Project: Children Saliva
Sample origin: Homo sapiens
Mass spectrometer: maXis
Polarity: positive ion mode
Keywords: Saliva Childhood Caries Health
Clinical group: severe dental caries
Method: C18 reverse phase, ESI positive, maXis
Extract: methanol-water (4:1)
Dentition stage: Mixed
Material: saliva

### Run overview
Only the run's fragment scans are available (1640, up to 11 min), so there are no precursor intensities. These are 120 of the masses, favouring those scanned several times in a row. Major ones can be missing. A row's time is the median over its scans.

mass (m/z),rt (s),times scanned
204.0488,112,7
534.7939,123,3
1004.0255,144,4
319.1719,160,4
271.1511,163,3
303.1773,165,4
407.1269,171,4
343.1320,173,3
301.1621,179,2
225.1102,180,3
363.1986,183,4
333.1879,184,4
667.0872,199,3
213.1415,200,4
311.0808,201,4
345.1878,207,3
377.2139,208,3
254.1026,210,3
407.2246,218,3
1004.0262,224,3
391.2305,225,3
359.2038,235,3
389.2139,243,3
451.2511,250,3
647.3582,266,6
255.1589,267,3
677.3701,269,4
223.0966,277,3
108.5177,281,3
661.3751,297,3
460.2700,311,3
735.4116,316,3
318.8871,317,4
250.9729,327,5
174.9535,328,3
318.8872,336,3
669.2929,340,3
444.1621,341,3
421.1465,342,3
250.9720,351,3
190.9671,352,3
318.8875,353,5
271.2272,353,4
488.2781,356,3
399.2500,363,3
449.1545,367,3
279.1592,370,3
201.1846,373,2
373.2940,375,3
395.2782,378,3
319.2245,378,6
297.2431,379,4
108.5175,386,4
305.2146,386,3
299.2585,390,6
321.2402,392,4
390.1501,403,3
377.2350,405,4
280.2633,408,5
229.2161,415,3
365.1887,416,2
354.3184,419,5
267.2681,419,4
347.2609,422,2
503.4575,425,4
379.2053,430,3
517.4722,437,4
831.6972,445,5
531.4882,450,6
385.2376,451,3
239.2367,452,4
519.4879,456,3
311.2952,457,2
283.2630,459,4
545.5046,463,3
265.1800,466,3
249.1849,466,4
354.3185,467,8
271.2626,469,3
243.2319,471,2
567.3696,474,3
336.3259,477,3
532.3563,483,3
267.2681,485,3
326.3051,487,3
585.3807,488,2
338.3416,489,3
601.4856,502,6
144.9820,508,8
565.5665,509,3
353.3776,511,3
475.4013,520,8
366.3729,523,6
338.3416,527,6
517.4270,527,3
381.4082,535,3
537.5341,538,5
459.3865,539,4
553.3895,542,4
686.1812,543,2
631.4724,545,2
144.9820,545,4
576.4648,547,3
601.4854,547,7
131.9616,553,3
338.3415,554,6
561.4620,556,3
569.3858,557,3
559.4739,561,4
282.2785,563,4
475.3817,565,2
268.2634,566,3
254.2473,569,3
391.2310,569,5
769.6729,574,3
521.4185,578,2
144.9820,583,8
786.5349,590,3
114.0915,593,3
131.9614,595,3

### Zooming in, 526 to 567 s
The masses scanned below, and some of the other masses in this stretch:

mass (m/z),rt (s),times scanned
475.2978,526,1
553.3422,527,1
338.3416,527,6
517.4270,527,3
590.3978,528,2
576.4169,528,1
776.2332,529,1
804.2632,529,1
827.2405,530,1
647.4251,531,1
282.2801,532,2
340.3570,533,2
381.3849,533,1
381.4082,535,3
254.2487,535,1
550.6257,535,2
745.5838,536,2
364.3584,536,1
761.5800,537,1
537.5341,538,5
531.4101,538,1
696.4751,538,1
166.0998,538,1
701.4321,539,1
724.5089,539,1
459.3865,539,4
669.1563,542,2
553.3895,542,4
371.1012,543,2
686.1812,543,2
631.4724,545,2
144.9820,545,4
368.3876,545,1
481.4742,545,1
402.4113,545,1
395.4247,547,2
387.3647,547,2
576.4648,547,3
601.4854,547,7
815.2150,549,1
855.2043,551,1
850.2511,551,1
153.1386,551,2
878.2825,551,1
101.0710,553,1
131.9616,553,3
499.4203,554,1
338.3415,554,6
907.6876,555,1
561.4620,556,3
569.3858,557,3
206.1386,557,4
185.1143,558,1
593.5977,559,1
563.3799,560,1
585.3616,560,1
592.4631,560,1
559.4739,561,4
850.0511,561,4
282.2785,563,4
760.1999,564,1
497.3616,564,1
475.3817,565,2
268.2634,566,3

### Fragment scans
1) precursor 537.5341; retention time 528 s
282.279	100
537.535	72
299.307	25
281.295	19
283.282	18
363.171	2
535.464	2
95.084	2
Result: [M+H]+ of C34H68N2O2; a weak lead is N-[2-(hexadecanoylamino)ethyl]hexadecanamide, CCCCCCCCCCCCCCCC(=O)NCCNC(=O)CCCCCCCCCCCCCCC or something close to it. Confidence 0.67. Likely class: Fatty Acyls.
Peaks:
- 537.535 C34H69N2O2+ (precursor)
- 299.307 C18H39N2O+
- 282.279 C18H36NO+
- 281.295 C18H37N2+

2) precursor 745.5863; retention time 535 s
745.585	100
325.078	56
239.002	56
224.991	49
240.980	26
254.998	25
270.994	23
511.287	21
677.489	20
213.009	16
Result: Tentative formulas, best first: C41H82N2O7P+ 0.12.

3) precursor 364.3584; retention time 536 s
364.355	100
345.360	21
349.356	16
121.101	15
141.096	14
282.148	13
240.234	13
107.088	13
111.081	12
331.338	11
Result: By mass alone: 121.101 C9H13+.

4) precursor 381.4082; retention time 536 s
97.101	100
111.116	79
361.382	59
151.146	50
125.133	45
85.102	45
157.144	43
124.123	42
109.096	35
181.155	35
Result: Tentative composition C26H53O+. A better scan would help confirm this.

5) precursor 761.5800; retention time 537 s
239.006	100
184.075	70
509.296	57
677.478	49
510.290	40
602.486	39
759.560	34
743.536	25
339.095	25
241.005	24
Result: Tentative composition C41H82N2O8P+.

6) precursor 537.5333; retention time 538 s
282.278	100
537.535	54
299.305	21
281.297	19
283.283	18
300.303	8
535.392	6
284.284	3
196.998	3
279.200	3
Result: Ion C34H69N2O2+, likely [M+H]+ of C34H68N2O2; structure open. A better scan would help confirm this. Confidence 0.71.
Structure candidates for C34H68N2O2 [M+H]+, most likely first:
- N-[2-(hexadecanoylamino)ethyl]hexadecanamide, CCCCCCCCCCCCCCCC(=O)NCCNC(=O)CCCCCCCCCCCCCCC, p=0.15
- 2-hexyl-N-[2-(2-hexyldecanoylamino)ethyl]decanamide, CCCCCCCCC(CCCCCC)C(=O)NCCNC(=O)C(CCCCCC)CCCCCCCC, p=0.04
- something else, p=0.81
Peaks:
- 537.535 C34H69N2O2+ (precursor)
- 299.305 C18H39N2O+
- 282.278 C18H36NO+

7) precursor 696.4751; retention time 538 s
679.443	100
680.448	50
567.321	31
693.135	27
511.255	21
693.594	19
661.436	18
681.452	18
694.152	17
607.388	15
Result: Tentative composition C42H67NO5P+. This ion alone may not settle the call.

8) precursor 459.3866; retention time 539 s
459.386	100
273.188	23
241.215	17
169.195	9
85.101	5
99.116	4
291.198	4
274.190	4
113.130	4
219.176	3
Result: Ion C27H55O3S+, likely [M+H]+ of C27H54O3S; structure open. Confidence 0.70.
Structure candidates for C27H54O3S [M+H]+, most likely first:
- CCCCCCCCCCCCOC(=O)CCS(=O)CCCCCCCCCCCC (in silico), p=0.13
- something else, p=0.87
Peaks:
- 459.386 C27H55O3S+ (precursor)
- 291.198 C15H31O3S+
- 273.188 C15H29O2S+
- 241.215 C15H29O2+
- 169.195 C12H25+
- 99.116 C7H15+
- 85.101 C6H13+

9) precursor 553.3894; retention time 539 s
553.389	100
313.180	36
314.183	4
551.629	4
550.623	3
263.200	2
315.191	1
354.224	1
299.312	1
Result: Tentative composition C30H58NaO5S+. Confidence 0.71.
Structure candidates for C30H58O5S [M+Na]+, most likely first:
- Didodecyl 3,3'-sulphinylbispropionate, CCCCCCCCCCCCOC(=O)CC[S+]([O-])CCC(=O)OCCCCCCCCCCCC, p=0.37
- something else, p=0.63
Peaks:
- 553.389 C30H58NaO5S+ (precursor)
- 313.180 C15H30NaO3S+
- 263.200 C17H27O2+

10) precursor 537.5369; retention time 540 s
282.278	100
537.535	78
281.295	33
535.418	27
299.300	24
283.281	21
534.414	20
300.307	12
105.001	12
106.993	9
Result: Ion C34H69N2O2+, likely [M+H]+ of C34H68N2O2; structure open. Confidence 0.80.
Structure candidates for C34H68N2O2 [M+H]+, most likely first:
- N-[2-(hexadecanoylamino)ethyl]hexadecanamide, CCCCCCCCCCCCCCCC(=O)NCCNC(=O)CCCCCCCCCCCCCCC, p=0.31
- 2-hexyl-N-[2-(2-hexyldecanoylamino)ethyl]decanamide, CCCCCCCCC(CCCCCC)C(=O)NCCNC(=O)C(CCCCCC)CCCCCCCC, p=0.04
- something else, p=0.65
Peaks:
- 537.535 C34H69N2O2+ (precursor)
- 282.278 C18H36NO+
- 281.295 C18H37N2+

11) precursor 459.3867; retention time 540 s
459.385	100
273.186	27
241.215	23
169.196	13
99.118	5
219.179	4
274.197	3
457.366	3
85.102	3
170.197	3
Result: Tentative formulas, best first: C30H51O3+ 0.32. By mass alone: 169.196 C12H25+, 99.118 C7H15+, 85.102 C6H13+.

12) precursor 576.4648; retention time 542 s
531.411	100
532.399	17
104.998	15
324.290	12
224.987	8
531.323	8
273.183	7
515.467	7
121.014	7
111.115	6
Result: Tentative composition C32H66NO5S+. A better scan would help confirm this.

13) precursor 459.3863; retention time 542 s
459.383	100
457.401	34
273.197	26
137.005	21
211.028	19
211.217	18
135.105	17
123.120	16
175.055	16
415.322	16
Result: Tentative composition C27H55O3S+. A better scan would help confirm this.

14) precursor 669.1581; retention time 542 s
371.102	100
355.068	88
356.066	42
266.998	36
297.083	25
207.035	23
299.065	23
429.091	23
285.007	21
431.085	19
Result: Likely siloxane background ion. Confidence 0.95.

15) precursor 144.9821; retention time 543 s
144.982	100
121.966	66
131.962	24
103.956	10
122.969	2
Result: Likely inorganic or metal-containing ion. Confidence 0.80.

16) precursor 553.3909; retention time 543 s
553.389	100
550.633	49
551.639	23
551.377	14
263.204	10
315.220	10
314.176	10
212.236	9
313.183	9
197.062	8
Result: Tentative composition C33H54NaO5+. A better scan would help confirm this.

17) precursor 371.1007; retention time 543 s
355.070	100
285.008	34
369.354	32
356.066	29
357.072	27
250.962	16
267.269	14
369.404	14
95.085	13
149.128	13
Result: Likely siloxane background ion. A better scan would help confirm this. Confidence 0.93.

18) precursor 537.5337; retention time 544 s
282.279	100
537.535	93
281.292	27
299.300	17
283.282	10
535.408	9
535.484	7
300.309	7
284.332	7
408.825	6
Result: Ion C34H69N2O2+, likely [M+H]+ of C34H68N2O2; structure open. A better scan would help confirm this. Confidence 0.74.
Structure candidates for C34H68N2O2 [M+H]+, most likely first:
- N-[2-(hexadecanoylamino)ethyl]hexadecanamide, CCCCCCCCCCCCCCCC(=O)NCCNC(=O)CCCCCCCCCCCCCCC, p=0.28
- 2-hexyl-N-[2-(2-hexyldecanoylamino)ethyl]decanamide, CCCCCCCCC(CCCCCC)C(=O)NCCNC(=O)C(CCCCCC)CCCCCCCC, p=0.03
- something else, p=0.69
Peaks:
- 537.535 C34H69N2O2+ (precursor)
- 284.332 C19H42N+
- 282.279 C18H36NO+

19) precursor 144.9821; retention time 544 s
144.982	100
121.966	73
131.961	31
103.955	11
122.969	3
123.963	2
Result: Likely inorganic or metal-containing ion. A better scan would help confirm this. Confidence 0.75.

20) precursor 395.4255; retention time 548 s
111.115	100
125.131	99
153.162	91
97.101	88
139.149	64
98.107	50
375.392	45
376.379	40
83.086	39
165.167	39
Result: Tentative composition C27H55O+. Some main peaks are unassigned, so the spectrum may be mixed.

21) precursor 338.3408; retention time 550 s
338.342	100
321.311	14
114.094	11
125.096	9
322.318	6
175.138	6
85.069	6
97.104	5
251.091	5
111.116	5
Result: The ion is C22H44NO+. A better scan would help confirm this.

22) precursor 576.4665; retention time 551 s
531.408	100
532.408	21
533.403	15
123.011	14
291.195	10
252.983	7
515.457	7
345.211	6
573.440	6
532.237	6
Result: Tentative composition C32H66NO5S+. A better scan would help confirm this. Confidence 0.73.
Peaks:
- 531.408 C30H59O5S+ loss of C2H7N
- 291.195 C18H27O3+
- 123.011 C3H7O3S+

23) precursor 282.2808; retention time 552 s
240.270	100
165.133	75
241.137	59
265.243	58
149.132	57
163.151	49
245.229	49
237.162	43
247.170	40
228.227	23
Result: Mass differences fit C2H2O to 240.270.

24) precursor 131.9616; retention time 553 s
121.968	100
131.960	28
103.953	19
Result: Likely inorganic or metal-containing ion. Confidence 0.80.

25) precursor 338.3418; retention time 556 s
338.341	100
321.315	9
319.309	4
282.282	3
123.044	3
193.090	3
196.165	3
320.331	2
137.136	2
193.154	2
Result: Ion C22H44NO+, likely [M+H]+ of C22H43NO; structure open.

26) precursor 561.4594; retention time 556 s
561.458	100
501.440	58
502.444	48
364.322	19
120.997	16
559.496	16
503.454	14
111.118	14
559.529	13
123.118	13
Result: By mass alone: 123.118 C9H15+, 111.118 C8H15+.

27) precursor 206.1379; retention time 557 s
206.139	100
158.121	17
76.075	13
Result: The ion is C9H20NO4+. A better scan would help confirm this.

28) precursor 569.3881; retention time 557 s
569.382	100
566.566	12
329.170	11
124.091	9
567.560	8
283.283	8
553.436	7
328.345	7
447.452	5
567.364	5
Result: Tentative composition C30H58NaO6S+. This ion alone may not settle the call.

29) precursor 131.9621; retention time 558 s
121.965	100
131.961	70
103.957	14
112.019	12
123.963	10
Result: Likely inorganic or metal-containing ion. A better scan would help confirm this. Confidence 0.74.

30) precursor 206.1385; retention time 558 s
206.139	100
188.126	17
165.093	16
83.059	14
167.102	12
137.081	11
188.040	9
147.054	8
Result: The ion is C9H20NO4+. A better scan would help confirm this.

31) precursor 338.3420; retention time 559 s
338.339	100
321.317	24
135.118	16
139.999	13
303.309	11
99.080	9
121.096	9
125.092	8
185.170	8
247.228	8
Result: Ion C22H44NO+, likely [M+H]+ of C22H43NO; structure open.

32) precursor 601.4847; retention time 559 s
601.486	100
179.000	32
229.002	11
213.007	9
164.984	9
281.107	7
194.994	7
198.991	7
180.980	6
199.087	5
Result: No confident match or formula.

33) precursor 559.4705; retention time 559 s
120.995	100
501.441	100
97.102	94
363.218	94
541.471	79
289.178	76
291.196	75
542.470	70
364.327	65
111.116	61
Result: Tentative composition C36H63O4+. A better scan would help confirm this. Some main peaks are unassigned, so the spectrum may be mixed.

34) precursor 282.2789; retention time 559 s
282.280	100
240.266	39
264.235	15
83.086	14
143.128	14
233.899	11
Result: The ion is C18H36NO+. A better scan would help confirm this.

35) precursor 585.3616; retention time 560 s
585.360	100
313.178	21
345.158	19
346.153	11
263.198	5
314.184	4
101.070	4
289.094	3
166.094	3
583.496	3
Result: By mass alone: 101.070 C4H9N2O+.

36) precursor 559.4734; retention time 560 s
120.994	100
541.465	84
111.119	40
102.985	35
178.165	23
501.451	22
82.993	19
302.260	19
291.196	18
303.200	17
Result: Tentative composition C36H63O4+. Some main peaks are unassigned, so the spectrum may be mixed.

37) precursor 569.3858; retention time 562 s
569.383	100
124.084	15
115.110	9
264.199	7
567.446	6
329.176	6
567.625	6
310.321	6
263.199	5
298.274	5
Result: Tentative composition C30H58NaO6S+. This ion alone may not settle the call.

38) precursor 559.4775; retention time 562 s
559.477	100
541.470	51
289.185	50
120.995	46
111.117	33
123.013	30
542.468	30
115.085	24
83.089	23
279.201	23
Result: By mass alone: 111.117 C8H15+.

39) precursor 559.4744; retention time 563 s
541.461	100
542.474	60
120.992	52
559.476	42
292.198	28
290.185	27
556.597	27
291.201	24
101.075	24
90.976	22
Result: Tentative composition C36H63O4+.

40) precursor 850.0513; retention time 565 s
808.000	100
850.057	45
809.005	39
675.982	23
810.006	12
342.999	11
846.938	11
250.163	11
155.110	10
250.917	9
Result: Mass differences fit C3H6 to 808.000.

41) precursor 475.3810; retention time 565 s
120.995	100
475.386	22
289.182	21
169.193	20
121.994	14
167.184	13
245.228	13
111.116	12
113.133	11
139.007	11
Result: Ion C27H55O4S+, likely [M+H]+ of C27H54O4S; structure open. A better scan would help confirm this. Confidence 0.73.
Peaks:
- 475.386 C27H55O4S+ (precursor)
- 289.182 C15H29O3S+
- 120.995 C3H5O3S+
- 113.133 C8H17+
- 111.116 C8H15+

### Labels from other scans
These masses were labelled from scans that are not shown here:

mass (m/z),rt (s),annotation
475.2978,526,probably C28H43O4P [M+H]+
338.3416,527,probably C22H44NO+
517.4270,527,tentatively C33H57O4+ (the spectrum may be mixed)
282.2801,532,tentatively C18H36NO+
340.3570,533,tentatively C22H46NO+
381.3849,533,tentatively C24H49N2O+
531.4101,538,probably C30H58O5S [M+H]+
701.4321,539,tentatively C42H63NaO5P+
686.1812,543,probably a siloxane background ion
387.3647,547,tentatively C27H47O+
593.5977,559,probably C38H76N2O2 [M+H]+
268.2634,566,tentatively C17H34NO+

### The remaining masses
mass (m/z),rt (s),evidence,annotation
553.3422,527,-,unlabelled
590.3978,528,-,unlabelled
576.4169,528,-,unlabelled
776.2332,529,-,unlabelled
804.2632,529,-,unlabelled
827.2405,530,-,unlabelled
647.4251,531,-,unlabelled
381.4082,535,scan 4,tentatively C26H53O+
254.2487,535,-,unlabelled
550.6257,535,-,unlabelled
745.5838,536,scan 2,unlabelled
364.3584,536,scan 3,unlabelled
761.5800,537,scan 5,tentatively C41H82N2O8P+
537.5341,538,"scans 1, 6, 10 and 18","tentatively N-[2-(hexadecanoylamino)ethyl]hexadecanamide or an isomer, C34H68N2O2 [M+H]+, usually a lab contaminant"
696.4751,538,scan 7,tentatively C42H67NO5P+
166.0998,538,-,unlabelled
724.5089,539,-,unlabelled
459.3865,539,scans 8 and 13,probably C27H54O3S [M+H]+
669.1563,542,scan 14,probably a siloxane background ion
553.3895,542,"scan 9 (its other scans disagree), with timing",probably [M+Na]+ of the molecule that gives 531.4101 (C30H58O5S)
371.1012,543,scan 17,probably a siloxane background ion
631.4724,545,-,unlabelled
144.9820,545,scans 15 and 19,probably an inorganic or metal-containing ion
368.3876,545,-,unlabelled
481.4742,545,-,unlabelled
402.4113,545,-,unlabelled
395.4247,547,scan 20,tentatively C27H55O+ (the spectrum may be mixed)
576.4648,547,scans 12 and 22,tentatively C32H66NO5S+
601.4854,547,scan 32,unlabelled
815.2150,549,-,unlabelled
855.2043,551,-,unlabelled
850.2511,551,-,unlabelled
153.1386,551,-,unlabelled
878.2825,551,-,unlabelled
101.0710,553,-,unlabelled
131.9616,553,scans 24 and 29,probably an inorganic or metal-containing ion
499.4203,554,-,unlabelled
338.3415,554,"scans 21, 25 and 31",probably C22H43NO [M+H]+
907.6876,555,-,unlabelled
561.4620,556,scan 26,unlabelled
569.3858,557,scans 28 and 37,tentatively C30H58NaO6S+
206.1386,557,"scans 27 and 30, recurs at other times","probably C9H20NO4+ (perhaps background, or a peak's tail)"
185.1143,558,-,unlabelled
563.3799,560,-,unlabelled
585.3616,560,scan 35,unlabelled
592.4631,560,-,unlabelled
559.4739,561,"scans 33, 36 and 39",tentatively C36H63O4+ (the spectrum may be mixed)
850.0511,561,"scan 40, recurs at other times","unlabelled (perhaps background, or a peak's tail)"
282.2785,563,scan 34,probably C18H36NO+
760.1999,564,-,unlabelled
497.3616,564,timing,probably [M+Na]+ of the molecule that gives 475.3817 (C27H54O4S)
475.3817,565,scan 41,probably C27H54O4S [M+H]+

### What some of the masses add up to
- At 538 s, 2 masses probably come from one molecule, C30H58O5S: 531.4101 [M+H]+ and 553.3895 [M+Na]+.
- At 565 s, 2 masses probably come from one molecule, C27H54O4S: 475.3817 [M+H]+ and 497.3616 [M+Na]+.